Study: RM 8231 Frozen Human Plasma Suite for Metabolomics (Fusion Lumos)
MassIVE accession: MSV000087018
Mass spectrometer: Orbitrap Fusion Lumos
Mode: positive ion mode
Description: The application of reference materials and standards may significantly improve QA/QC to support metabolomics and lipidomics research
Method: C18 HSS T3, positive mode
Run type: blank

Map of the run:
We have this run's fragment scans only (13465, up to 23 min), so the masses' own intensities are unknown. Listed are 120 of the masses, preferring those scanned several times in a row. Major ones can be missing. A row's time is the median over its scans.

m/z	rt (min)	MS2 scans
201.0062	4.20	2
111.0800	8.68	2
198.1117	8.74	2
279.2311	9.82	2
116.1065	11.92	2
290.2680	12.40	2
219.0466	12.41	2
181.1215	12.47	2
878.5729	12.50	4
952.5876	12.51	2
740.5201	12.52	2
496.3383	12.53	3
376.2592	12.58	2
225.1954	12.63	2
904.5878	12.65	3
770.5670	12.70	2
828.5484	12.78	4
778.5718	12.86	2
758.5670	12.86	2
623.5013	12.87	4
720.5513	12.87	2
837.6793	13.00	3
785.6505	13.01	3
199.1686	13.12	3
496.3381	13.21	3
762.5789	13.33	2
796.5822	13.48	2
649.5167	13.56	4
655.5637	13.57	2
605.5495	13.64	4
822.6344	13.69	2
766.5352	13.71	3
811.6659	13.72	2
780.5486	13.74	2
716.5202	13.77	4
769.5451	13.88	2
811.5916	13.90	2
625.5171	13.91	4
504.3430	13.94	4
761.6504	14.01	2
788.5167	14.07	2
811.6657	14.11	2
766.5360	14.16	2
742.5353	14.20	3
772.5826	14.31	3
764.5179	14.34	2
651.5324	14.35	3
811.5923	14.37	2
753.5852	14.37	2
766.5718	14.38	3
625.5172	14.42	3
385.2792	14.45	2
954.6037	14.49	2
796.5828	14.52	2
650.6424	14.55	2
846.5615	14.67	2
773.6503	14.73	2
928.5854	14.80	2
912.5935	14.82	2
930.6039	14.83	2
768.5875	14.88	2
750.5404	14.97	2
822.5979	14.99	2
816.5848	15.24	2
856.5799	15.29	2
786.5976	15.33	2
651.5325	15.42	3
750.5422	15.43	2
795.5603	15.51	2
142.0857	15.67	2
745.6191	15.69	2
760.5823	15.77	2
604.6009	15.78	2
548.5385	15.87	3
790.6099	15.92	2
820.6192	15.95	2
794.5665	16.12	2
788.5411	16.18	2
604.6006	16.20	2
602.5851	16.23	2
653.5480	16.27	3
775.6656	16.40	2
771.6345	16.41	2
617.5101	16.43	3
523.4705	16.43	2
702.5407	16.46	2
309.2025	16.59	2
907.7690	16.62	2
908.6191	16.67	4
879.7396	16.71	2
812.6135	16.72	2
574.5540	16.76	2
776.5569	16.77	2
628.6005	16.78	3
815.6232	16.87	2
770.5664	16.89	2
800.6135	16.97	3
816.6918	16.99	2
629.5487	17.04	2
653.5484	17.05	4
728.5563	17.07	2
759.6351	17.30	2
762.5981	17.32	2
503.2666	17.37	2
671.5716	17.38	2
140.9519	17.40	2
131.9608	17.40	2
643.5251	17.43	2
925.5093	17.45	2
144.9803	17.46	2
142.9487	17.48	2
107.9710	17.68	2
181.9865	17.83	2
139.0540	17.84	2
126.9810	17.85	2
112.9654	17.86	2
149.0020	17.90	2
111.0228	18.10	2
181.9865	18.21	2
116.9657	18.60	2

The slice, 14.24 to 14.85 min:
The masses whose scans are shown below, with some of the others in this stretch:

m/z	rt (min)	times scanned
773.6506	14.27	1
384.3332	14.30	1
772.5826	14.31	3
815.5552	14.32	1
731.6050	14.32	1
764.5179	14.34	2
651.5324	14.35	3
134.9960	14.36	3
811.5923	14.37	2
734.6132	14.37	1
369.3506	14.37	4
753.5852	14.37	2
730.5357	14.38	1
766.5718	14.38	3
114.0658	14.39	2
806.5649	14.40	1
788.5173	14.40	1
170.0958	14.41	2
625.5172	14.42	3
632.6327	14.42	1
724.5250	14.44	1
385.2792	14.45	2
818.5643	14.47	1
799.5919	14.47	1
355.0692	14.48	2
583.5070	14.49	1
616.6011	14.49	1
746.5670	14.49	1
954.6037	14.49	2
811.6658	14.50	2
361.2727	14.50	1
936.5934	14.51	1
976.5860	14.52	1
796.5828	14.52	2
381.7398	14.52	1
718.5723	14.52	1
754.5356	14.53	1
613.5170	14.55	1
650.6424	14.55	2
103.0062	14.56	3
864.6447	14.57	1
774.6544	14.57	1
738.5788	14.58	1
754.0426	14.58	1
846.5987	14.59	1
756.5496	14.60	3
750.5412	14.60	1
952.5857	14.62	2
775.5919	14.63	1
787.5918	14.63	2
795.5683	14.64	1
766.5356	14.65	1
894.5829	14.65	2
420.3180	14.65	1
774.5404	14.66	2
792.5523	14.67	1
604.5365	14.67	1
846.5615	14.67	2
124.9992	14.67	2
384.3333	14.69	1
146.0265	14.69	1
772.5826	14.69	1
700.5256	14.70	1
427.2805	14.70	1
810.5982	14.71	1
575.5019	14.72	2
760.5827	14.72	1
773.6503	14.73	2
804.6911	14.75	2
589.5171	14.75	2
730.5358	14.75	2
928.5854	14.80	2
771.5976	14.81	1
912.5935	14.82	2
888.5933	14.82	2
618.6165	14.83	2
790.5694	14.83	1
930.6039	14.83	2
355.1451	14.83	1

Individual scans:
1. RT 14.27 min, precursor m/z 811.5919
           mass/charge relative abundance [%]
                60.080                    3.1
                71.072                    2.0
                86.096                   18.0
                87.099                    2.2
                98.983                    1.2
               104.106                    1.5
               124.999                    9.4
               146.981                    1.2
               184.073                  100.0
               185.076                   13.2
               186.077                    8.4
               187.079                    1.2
Ion formula probably C43H85N2NaO8P+. This ion alone may not settle the call.
Assigned peaks:
- 86.096: C5H12N+

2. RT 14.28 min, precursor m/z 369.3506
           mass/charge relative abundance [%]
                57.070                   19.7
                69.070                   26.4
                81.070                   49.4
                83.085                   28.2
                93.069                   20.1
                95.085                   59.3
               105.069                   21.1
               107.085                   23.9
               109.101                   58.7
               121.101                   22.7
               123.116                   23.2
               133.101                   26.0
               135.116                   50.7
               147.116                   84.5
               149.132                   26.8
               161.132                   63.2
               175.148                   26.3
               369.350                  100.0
Composition C27H45+; not identified further. Class: Steroids and steroid derivatives.
Assigned peaks:
- 369.350: C27H45+ precursor
- 175.148: C13H19+
- 161.132: C12H17+
- 149.132: C11H17+
- 147.116: C11H15+
- 135.116: C10H15+
- 133.101: C10H13+
- 123.116: C9H15+
- 121.101: C9H13+
- 109.101: C8H13+
- 107.085: C8H11+
- 105.069: C8H9+
- 95.085: C7H11+
- 93.069: C7H9+
- 83.085: C6H11+
- 81.070: C6H9+
- 69.070: C5H9+
- 57.070: C4H9+
Ranked candidates:
- Cholestan-3-One, CC(C)CCCC(C)C1CCC2C3CCC4CC(=O)CCC4(C)C3CCC12C as [M+H-H2O]+ (0.18)
- 5-beta-cholestan-3-beta,6-beta-diol, CC(C)CCCC(C)C1CCC2C3CC(O)C4CC(O)CCC4(C)C3CCC12C as [M+H-2H2O]+ (0.07)
- 5beta-cholestane-3alpha,7alpha-diol, CC(C)CCCC(C)C1CCC2C3C(O)CC4CC(O)CCC4(C)C3CCC12C as [M+H-2H2O]+ (0.06)
- 5alpha-Hydroxycholesterol, CC(C)CCCC(C)C1CCC2C3CCC4(O)CC(O)CCC4(C)C3CCC12C as [M+H-2H2O]+ (0.06)
- CC(C)CCCC(C)C1CCC2C3CCC4CC(O)CC(O)C4(C)C3CCC12C as [M+H-2H2O]+ (0.05)
- none of these (0.58)

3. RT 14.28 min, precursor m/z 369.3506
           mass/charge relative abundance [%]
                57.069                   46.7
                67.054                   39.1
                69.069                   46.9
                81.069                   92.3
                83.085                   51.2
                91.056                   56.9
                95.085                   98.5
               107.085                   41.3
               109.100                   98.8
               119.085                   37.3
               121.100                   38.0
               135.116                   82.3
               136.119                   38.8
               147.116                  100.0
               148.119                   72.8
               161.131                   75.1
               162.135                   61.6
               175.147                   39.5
Composition C27H45+; not identified further. Class: Steroids and steroid derivatives.
Assigned peaks:
- 175.147: C13H19+
- 161.131: C12H17+
- 147.116: C11H15+
- 135.116: C10H15+
- 121.100: C9H13+
- 119.085: C9H11+
- 109.100: C8H13+
- 107.085: C8H11+
- 95.085: C7H11+
- 83.085: C6H11+
- 81.069: C6H9+
- 69.069: C5H9+
- 67.054: C5H7+
- 57.069: C4H9+

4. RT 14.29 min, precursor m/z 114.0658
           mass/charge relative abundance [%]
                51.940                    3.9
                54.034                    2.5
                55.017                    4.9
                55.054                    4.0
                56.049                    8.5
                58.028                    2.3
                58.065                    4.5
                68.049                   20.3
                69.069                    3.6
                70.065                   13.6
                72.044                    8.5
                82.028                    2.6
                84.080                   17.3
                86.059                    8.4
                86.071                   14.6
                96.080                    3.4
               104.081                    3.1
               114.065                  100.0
Ion C4H8N3O+, likely [M+H]+ of C4H7N3O; structure open.

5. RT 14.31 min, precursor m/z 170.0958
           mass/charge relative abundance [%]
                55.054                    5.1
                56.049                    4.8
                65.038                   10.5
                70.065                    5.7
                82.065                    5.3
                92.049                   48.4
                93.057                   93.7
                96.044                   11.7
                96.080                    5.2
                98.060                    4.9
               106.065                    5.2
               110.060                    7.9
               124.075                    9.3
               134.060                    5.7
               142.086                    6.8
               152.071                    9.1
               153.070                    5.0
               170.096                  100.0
Composition C12H12N+; not identified further. This scan alone may not settle the call.
Assigned peaks:
- 170.096: C12H12N+ precursor
- 106.065: C7H8N+
- 93.057: C6H7N+•
- 92.049: C6H6N+
- 82.065: C5H8N+
- 70.065: C4H8N+
- 65.038: C5H5+
- 56.049: C3H6N+
- 55.054: C4H7+

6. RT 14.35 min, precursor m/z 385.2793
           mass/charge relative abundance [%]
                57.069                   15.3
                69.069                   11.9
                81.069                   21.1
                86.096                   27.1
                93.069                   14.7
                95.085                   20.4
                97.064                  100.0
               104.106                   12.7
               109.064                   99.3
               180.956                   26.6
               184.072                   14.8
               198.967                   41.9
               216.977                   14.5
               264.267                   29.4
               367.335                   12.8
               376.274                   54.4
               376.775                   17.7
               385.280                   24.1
Small ions: 109.064 C7H9O+, 104.106 C5H14NO+, 97.064 C6H9O+, 95.085 C7H11+, 93.069 C7H9+, 86.096 C5H12N+, 81.069 C6H9+, 69.069 C5H9+, 57.069 C4H9+. No confident formula. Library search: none.

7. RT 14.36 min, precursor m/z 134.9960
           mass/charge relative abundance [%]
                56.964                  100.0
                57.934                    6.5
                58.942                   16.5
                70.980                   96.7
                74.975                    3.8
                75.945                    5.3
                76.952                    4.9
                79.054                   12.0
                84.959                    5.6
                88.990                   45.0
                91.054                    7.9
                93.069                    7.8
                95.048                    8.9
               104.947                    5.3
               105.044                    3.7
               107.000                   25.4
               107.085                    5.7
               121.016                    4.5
Reads as calcium adduct ion (CaC2H7O4+).

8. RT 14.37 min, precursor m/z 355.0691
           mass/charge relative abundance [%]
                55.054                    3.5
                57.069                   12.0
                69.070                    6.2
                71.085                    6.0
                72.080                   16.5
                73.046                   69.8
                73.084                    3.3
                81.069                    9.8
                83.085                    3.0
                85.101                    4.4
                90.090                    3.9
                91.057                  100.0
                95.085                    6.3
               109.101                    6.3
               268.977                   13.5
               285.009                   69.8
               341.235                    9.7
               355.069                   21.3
Likely metal adduct ion.

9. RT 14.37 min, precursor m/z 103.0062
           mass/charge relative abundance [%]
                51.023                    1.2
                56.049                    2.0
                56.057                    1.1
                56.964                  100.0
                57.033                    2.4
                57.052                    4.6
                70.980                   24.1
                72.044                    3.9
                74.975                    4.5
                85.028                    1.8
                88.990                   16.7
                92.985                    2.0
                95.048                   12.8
Likely inorganic or metal-containing ion.

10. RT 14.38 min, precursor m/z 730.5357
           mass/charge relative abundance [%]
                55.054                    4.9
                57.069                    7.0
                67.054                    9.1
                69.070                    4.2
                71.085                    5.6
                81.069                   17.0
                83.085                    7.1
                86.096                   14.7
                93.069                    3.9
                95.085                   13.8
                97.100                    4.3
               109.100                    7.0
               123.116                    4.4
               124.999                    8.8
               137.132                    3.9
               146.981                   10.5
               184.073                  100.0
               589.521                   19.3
Composition C40H77NO8P+; not identified further. Class: Glycerophospholipids.
Assigned peaks:
- 184.073: C5H15NO4P+
- 124.999: C2H6O4P+
- 123.116: C9H15+
- 109.100: C8H13+
- 97.100: C7H13+
- 95.085: C7H11+
- 86.096: C5H12N+
- 83.085: C6H11+
- 81.069: C6H9+
- 71.085: C5H11+
- 69.070: C5H9+
- 67.054: C5H7+
- 57.069: C4H9+
- 55.054: C4H7+

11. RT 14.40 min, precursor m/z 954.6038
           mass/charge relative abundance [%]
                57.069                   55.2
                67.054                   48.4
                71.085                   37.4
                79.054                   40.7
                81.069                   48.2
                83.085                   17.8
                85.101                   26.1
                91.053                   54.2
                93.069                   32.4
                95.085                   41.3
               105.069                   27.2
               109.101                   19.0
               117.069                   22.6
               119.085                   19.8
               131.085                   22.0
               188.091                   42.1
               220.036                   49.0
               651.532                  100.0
[M+H]+ of C51H88NO13P; a weak lead is CCC=CCC=CCC=CCC=CCC=CCC=CCCC(=O)OC(COC(=O)CCCCCCCCCCCCCCCCC)COP(=O)(O)OCCNCC1(O)OCC(O)C(O)C1O or something close to it. Class: Glycerophospholipids.
Assigned peaks:
- 651.532: C43H71O4+
- 220.036: C7H11NO5P+
- 188.091: C8H14NO4+
- 131.085: C10H11+
- 119.085: C9H11+
- 117.069: C9H9+
- 109.101: C8H13+
- 105.069: C8H9+
- 95.085: C7H11+
- 93.069: C7H9+
- 91.053: C7H7+
- 85.101: C6H13+
- 83.085: C6H11+
- 81.069: C6H9+
- 79.054: C6H7+
- 71.085: C5H11+
- 67.054: C5H7+
- 57.069: C4H9+

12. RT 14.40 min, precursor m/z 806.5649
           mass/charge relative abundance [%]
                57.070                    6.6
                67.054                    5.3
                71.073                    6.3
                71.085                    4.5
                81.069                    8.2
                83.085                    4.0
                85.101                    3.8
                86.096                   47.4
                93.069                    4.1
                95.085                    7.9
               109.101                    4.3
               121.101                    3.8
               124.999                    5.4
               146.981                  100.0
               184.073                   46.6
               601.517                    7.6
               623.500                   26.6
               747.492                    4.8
Ion C44H82NNaO8P+, likely [M+Na]+ of C44H82NO8P; structure open. Class: Glycerophospholipids.
Assigned peaks:
- 623.500: C41H67O4+
- 146.981: C2H5NaO4P+
- 109.101: C8H13+
- 95.085: C7H11+
- 93.069: C7H9+
- 86.096: C5H12N+
- 81.069: C6H9+
- 71.085: C5H11+
- 67.054: C5H7+
- 57.070: C4H9+

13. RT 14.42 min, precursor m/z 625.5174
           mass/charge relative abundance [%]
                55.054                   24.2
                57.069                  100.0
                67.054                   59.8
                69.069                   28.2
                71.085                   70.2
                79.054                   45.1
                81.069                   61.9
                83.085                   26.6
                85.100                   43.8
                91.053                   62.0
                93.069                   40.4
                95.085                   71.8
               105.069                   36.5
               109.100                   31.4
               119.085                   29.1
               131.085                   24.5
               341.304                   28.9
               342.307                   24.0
Ion C41H69O4+, likely [M+H-H2O]+ of C41H70O5; structure open. Class: Glycerolipids.
Assigned peaks:
- 131.085: C10H11+
- 119.085: C9H11+
- 109.100: C8H13+
- 105.069: C8H9+
- 95.085: C7H11+
- 93.069: C7H9+
- 91.053: C7H7+
- 85.100: C6H13+
- 83.085: C6H11+
- 81.069: C6H9+
- 79.054: C6H7+
- 71.085: C5H11+
- 69.069: C5H9+
- 67.054: C5H7+
- 57.069: C4H9+
- 55.054: C4H7+

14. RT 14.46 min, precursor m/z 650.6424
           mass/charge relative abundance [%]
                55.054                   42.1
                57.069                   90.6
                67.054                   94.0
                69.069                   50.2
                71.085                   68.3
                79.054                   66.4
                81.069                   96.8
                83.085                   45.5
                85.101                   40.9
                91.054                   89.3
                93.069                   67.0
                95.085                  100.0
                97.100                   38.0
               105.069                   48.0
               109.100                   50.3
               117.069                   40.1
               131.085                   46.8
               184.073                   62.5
Formula only (level 4): C42H83NO3, [M+H]+.
Assigned peaks:
- 131.085: C10H11+
- 117.069: C9H9+
- 109.100: C8H13+
- 105.069: C8H9+
- 97.100: C7H13+
- 95.085: C7H11+
- 93.069: C7H9+
- 91.054: C7H7+
- 85.101: C6H13+
- 83.085: C6H11+
- 81.069: C6H9+
- 79.054: C6H7+
- 71.085: C5H11+
- 69.069: C5H9+
- 67.054: C5H7+
- 57.069: C4H9+
- 55.054: C4H7+

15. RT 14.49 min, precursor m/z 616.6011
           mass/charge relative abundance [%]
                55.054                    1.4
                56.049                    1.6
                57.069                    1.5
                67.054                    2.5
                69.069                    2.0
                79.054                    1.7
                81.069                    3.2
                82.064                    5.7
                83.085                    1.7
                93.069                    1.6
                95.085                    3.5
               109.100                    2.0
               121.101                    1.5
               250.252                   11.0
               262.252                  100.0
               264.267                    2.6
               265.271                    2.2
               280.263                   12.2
Ion C41H78NO2+, likely [M+H-H2O]+ of C41H79NO3; structure open.
Assigned peaks:
- 280.263: C18H34NO+
- 262.252: C18H32N+
- 250.252: C17H32N+
- 82.064: C5H8N+

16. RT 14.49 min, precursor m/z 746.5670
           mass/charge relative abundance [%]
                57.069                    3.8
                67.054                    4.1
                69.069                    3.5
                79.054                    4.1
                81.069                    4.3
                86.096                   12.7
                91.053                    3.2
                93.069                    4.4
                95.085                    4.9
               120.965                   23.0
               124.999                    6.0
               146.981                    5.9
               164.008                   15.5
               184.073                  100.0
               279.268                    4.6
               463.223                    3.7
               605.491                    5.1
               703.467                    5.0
Likely the lipid PC 33:1 (C41H80NO8P, [M+H]+).
Assigned peaks:
- 184.073: C5H15NO4P+
- 124.999: C2H6O4P+
- 95.085: C7H11+
- 93.069: C7H9+
- 86.096: C5H12N+
- 81.069: C6H9+
- 79.054: C6H7+
- 67.054: C5H7+

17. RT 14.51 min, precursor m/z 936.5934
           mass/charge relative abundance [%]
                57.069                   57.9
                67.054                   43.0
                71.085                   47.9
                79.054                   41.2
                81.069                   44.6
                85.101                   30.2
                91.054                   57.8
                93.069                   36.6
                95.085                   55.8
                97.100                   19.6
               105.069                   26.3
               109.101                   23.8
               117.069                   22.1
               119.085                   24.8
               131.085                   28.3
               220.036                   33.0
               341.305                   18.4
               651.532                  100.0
Comes out with scan 11, and the two masses fit one molecule, C51H88NO13P, as [M+H]+ there and [M+H-H2O]+ here. So this ion is probably C51H87NO12P+.
Assigned peaks:
- 651.532: C43H71O4+
- 341.305: C24H39N+•
- 220.036: C7H11NO5P+
- 131.085: C10H11+
- 119.085: C9H11+
- 117.069: C9H9+
- 109.101: C8H13+
- 105.069: C8H9+
- 97.100: C7H13+
- 95.085: C7H11+
- 93.069: C7H9+
- 91.054: C7H7+
- 85.101: C6H13+
- 81.069: C6H9+
- 79.054: C6H7+
- 71.085: C5H11+
- 67.054: C5H7+
- 57.069: C4H9+

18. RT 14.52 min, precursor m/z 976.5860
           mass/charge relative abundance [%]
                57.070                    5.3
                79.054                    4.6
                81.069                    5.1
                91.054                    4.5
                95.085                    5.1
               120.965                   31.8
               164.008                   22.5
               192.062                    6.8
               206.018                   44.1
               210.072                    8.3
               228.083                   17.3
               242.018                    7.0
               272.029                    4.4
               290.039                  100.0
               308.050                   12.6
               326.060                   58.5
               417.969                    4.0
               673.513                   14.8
Elutes with scan 11, and the two masses fit one molecule, C51H88NO13P, as [M+H]+ there and [M+Na]+ here. That would make the ion C51H88NNaO13P+.
Assigned peaks:
- 326.060: C14H14O9+•
- 308.050: C14H12O8+•
- 290.039: C14H10O7+•
- 228.083: C8H15NNaO5+
- 210.072: C8H13NNaO4+
- 206.018: C4H10NNaO5P+
- 192.062: C8H11NNaO3+
- 164.008: C2H8NNaO4P+
- 95.085: C7H11+
- 91.054: C7H7+
- 81.069: C6H9+
- 79.054: C6H7+
- 57.070: C4H9+

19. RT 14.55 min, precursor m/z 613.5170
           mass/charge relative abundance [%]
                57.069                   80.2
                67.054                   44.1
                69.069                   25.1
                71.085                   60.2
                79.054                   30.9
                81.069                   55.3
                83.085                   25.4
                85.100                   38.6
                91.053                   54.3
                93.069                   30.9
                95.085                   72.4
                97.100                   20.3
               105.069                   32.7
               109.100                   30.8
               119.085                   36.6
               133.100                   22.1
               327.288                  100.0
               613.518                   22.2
Composition C40H69O4+; not identified further. Class: Glycerolipids.
Assigned peaks:
- 613.518: C40H69O4+ precursor
- 133.100: C10H13+
- 119.085: C9H11+
- 109.100: C8H13+
- 105.069: C8H9+
- 97.100: C7H13+
- 95.085: C7H11+
- 93.069: C7H9+
- 91.053: C7H7+
- 85.100: C6H13+
- 83.085: C6H11+
- 81.069: C6H9+
- 79.054: C6H7+
- 71.085: C5H11+
- 69.069: C5H9+
- 67.054: C5H7+
- 57.069: C4H9+

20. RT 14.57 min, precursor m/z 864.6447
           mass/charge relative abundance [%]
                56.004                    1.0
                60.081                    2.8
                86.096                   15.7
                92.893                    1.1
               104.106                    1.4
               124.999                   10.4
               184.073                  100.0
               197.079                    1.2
PC 42:5, C50H90NO8P, [M+H]+; phosphatidylcholine by its class-specific fragments.
Assigned peaks:
- 184.073: C5H15NO4P+
- 124.999: C2H6O4P+
- 86.096: C5H12N+

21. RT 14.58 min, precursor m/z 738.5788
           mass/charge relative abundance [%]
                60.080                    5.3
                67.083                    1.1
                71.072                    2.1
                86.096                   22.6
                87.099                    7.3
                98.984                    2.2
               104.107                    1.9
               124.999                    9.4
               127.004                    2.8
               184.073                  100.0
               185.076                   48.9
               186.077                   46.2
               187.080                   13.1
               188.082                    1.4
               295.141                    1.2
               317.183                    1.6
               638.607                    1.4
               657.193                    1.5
Small ions: 86.096 C5H12N+, 60.080 C3H10N+. No confident formula. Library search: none.

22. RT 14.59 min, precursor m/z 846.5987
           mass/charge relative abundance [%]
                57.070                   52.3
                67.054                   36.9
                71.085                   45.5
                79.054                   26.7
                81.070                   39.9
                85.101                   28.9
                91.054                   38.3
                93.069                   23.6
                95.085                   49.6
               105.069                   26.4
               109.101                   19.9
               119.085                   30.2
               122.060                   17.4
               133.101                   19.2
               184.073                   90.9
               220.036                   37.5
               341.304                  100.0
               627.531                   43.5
Ion formula probably C49H85NO8P+.
Assigned peaks:
- 627.531: C41H71O4+
- 341.304: C21H41O3+
- 220.036: C7H11NO5P+
- 184.073: C5H15NO4P+
- 133.101: C10H13+
- 122.060: C7H8NO+
- 119.085: C9H11+
- 109.101: C8H13+
- 105.069: C8H9+
- 95.085: C7H11+
- 93.069: C7H9+
- 91.054: C7H7+
- 85.101: C6H13+
- 81.070: C6H9+
- 79.054: C6H7+
- 71.085: C5H11+
- 67.054: C5H7+
- 57.070: C4H9+

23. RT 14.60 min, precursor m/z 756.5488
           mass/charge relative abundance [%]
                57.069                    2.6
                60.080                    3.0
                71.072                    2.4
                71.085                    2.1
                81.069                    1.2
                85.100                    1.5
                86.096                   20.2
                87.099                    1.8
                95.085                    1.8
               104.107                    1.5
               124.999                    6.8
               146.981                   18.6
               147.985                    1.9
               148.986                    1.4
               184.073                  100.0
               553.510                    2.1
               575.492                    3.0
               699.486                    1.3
[M+H]+ of PC 34:3, C42H78NO8P.
Assigned peaks:
- 184.073: C5H15NO4P+
- 124.999: C2H6O4P+
- 86.096: C5H12N+

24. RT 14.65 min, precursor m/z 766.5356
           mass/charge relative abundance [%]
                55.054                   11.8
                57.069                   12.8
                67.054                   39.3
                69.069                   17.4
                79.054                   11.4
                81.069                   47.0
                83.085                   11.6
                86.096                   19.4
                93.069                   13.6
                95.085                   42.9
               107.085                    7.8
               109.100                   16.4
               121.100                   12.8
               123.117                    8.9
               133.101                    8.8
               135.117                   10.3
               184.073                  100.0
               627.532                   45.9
Ion formula probably C43H77NO8P+. Class: Glycerophospholipids.
Assigned peaks:
- 627.532: C41H71O4+
- 184.073: C5H15NO4P+
- 135.117: C10H15+
- 133.101: C10H13+
- 123.117: C9H15+
- 121.100: C9H13+
- 109.100: C8H13+
- 107.085: C8H11+
- 95.085: C7H11+
- 93.069: C7H9+
- 83.085: C6H11+
- 81.069: C6H9+
- 79.054: C6H7+
- 69.069: C5H9+
- 67.054: C5H7+
- 57.069: C4H9+
- 55.054: C4H7+

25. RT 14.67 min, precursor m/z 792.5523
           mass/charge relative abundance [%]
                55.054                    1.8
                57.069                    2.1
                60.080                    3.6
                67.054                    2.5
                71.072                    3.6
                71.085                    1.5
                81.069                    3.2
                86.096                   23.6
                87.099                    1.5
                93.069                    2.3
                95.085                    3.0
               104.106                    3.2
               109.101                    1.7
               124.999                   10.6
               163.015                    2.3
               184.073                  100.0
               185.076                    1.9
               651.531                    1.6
Composition C45H79NO8P+; not identified further. Class: Glycerophospholipids.
Assigned peaks:
- 184.073: C5H15NO4P+
- 124.999: C2H6O4P+
- 86.096: C5H12N+

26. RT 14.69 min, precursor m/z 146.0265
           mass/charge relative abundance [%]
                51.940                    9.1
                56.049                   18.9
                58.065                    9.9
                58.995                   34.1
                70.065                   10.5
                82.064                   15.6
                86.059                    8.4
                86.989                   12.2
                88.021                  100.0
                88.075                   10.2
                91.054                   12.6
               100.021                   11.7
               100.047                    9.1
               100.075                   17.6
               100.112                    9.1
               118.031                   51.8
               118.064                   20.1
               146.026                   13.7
Ion C5H8NO2S+, likely [M+H]+ of C5H7NO2S; structure open.
Assigned peaks:
- 146.026: C5H8NO2S+ precursor
- 118.031: C4H8NOS+
- 100.021: C4H6NS+
- 88.021: C3H6NS+
- 86.989: C3H3OS+
- 86.059: C4H8NO+
- 82.064: C5H8N+
- 70.065: C4H8N+
- 58.995: C2H3S+
- 58.065: C3H8N+
- 56.049: C3H6N+
Ranked candidates for C5H7NO2S [M+H]+:
- 2-oxo-2-(1,3-thiazolidin-4-yl)acetaldehyde, O=CC(=O)C1CSCN1 (0.06)
- 2-oxo-2-(1,3-thiazolidin-5-yl)acetaldehyde, O=CC(=O)C1CNCS1 (0.06)
- none of these (0.88)

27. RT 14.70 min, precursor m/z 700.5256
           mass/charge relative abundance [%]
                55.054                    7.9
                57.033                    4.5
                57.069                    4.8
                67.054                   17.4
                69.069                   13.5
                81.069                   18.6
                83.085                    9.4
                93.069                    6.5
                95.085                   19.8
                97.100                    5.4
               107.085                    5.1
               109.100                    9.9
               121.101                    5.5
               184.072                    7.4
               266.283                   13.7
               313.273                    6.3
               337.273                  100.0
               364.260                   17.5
Composition C39H75NO7P+; not identified further. Class: Glycerophospholipids.
Assigned peaks:
- 364.260: C25H34NO+
- 266.283: C18H36N+
- 184.072: C5H15NO4P+
- 121.101: C9H13+
- 109.100: C8H13+
- 107.085: C8H11+
- 97.100: C7H13+
- 95.085: C7H11+
- 93.069: C7H9+
- 83.085: C6H11+
- 81.069: C6H9+
- 69.069: C5H9+
- 67.054: C5H7+
- 57.069: C4H9+
- 57.033: C3H5O+
- 55.054: C4H7+

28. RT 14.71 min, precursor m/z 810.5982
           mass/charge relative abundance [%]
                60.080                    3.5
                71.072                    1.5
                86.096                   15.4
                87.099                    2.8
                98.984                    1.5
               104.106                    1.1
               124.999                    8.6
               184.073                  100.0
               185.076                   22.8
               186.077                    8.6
[M+H]+ of PC 38:4, C46H84NO8P (rule-based lipid annotation).
Assigned peaks:
- 184.073: C5H15NO4P+
- 124.999: C2H6O4P+
- 86.096: C5H12N+

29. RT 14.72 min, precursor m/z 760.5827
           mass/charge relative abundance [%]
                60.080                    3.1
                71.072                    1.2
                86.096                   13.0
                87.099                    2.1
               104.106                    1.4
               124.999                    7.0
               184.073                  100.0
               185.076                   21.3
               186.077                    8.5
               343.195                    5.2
Fragments are those of a phosphatidylcholine. Mass fits PC 34:1, C42H82NO8P, as [M+H]+.
Assigned peaks:
- 184.073: C5H15NO4P+
- 124.999: C2H6O4P+
- 86.096: C5H12N+

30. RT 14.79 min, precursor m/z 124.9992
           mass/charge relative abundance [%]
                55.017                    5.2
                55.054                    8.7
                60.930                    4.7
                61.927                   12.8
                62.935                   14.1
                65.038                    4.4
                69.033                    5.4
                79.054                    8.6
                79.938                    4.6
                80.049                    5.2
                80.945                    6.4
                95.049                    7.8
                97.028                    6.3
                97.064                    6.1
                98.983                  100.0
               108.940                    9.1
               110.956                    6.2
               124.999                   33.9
Composition C2H6O4P+; not identified further. May be an in-source fragment.
Assigned peaks:
- 124.999: C2H6O4P+ precursor
- 98.983: H4O4P+

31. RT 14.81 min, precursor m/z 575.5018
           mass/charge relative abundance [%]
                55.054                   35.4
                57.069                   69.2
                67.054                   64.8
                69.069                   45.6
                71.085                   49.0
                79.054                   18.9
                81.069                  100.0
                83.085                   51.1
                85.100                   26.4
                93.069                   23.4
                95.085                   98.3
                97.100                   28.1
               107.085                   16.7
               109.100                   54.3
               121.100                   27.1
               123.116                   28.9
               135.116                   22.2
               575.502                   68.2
Ion C37H67O4+, likely [M+H-H2O]+ of C37H68O5; structure open.
Assigned peaks:
- 575.502: C37H67O4+ precursor
- 135.116: C10H15+
- 123.116: C9H15+
- 121.100: C9H13+
- 109.100: C8H13+
- 107.085: C8H11+
- 97.100: C7H13+
- 95.085: C7H11+
- 93.069: C7H9+
- 85.100: C6H13+
- 83.085: C6H11+
- 81.069: C6H9+
- 79.054: C6H7+
- 71.085: C5H11+
- 69.069: C5H9+
- 67.054: C5H7+
- 57.069: C4H9+
- 55.054: C4H7+

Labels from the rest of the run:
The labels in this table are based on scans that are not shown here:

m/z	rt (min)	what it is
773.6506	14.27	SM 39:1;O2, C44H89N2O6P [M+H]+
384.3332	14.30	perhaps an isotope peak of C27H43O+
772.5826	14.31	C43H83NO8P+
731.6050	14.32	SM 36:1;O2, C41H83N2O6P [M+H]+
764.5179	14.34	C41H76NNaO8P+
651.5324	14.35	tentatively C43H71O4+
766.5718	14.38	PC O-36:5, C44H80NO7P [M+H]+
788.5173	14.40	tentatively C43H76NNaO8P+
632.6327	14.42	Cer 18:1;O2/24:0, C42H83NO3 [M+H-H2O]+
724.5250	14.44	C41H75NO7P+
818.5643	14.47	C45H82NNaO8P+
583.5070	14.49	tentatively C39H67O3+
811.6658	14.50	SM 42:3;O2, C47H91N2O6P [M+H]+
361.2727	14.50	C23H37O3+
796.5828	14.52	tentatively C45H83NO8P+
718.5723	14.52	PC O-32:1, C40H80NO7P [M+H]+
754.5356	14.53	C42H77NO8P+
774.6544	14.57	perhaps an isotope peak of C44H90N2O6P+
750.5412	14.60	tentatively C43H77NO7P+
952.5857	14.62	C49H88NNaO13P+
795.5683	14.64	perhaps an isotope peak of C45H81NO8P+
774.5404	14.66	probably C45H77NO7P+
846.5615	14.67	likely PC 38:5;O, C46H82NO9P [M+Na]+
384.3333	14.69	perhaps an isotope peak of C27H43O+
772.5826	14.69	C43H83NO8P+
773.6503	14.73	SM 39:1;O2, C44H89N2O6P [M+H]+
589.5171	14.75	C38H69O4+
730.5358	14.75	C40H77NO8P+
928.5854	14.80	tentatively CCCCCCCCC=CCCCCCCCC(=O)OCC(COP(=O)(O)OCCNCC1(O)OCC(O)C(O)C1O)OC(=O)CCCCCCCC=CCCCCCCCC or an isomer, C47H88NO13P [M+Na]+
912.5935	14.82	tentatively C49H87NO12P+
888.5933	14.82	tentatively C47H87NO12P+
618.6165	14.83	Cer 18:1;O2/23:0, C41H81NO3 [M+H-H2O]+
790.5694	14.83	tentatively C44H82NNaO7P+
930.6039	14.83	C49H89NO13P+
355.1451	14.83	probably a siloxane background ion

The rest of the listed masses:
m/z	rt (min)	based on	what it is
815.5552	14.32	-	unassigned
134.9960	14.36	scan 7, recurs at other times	probably a calcium adduct ion (perhaps background, or a peak's tail)
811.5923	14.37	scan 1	tentatively C43H85N2NaO8P+
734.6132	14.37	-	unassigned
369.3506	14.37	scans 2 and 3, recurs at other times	C27H45+ (perhaps background, or a peak's tail)
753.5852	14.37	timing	probably [M+Na]+ of the molecule that gives 731.6050 (SM 36:1;O2)
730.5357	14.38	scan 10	C40H77NO8P+
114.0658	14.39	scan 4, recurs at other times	probably C4H7N3O [M+H]+ (perhaps background, or a peak's tail)
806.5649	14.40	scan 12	probably C44H82NO8P [M+Na]+
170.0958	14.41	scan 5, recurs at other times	probably C12H12N+ (perhaps background, or a peak's tail)
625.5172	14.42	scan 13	probably C41H70O5 [M+H-H2O]+
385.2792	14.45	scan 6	unassigned
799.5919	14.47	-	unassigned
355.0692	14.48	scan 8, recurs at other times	probably a metal adduct ion (perhaps background, or a peak's tail)
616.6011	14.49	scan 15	probably C41H79NO3 [M+H-H2O]+
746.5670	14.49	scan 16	likely PC 33:1, C41H80NO8P [M+H]+
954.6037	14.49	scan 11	tentatively CCC=CCC=CCC=CCC=CCC=CCC=CCCC(=O)OC(COC(=O)CCCCCCCCCCCCCCCCC)COP(=O)(O)OCCNCC1(O)OCC(O)C(O)C1O or an isomer, C51H88NO13P [M+H]+
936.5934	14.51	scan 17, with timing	probably [M+H-H2O]+ of the molecule that gives 954.6037 (C51H88NO13P)
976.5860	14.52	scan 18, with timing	probably [M+Na]+ of the molecule that gives 954.6037 (C51H88NO13P)
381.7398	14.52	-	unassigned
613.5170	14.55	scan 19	C40H69O4+
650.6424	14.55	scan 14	probably C42H83NO3 [M+H]+
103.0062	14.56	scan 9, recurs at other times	probably an inorganic or metal-containing ion (perhaps background, or a peak's tail)
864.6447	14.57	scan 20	PC 42:5, C50H90NO8P [M+H]+
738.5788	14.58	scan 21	unassigned
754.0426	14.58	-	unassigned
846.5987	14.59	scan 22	tentatively C49H85NO8P+
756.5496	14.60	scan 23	PC 34:3, C42H78NO8P [M+H]+
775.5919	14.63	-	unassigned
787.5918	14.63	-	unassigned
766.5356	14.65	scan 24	tentatively C43H77NO8P+
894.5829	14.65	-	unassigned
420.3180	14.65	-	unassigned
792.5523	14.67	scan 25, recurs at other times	C45H79NO8P+ (perhaps background, or a peak's tail)
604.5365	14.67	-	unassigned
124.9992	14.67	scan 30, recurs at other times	probably C2H6O4P+ (perhaps background, or a peak's tail)
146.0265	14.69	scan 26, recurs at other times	probably C5H7NO2S [M+H]+ (perhaps background, or a peak's tail)
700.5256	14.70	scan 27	C39H75NO7P+
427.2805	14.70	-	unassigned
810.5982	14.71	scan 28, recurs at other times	PC 38:4, C46H84NO8P [M+H]+ (perhaps background, or a peak's tail)
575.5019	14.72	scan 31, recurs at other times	probably C37H68O5 [M+H-H2O]+ (perhaps background, or a peak's tail)
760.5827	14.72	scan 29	PC 34:1, C42H82NO8P [M+H]+
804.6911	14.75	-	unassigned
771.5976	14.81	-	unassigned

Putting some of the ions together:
- At 14.32 min, 2 masses probably come from one molecule, SM 36:1;O2 (C41H83N2O6P): 731.6050 [M+H]+ and 753.5852 [M+Na]+.
- At 14.49 min, 3 masses probably come from one molecule, tentatively CCC=CCC=CCC=CCC=CCC=CCC=CCCC(=O)OC(COC(=O)CCCCCCCCCCCCCCCCC)COP(=O)(O)OCCNCC1(O)OCC(O)C(O)C1O or an isomer (C51H88NO13P): 954.6037 [M+H]+, 976.5860 [M+Na]+ and 936.5934 [M+H-H2O]+.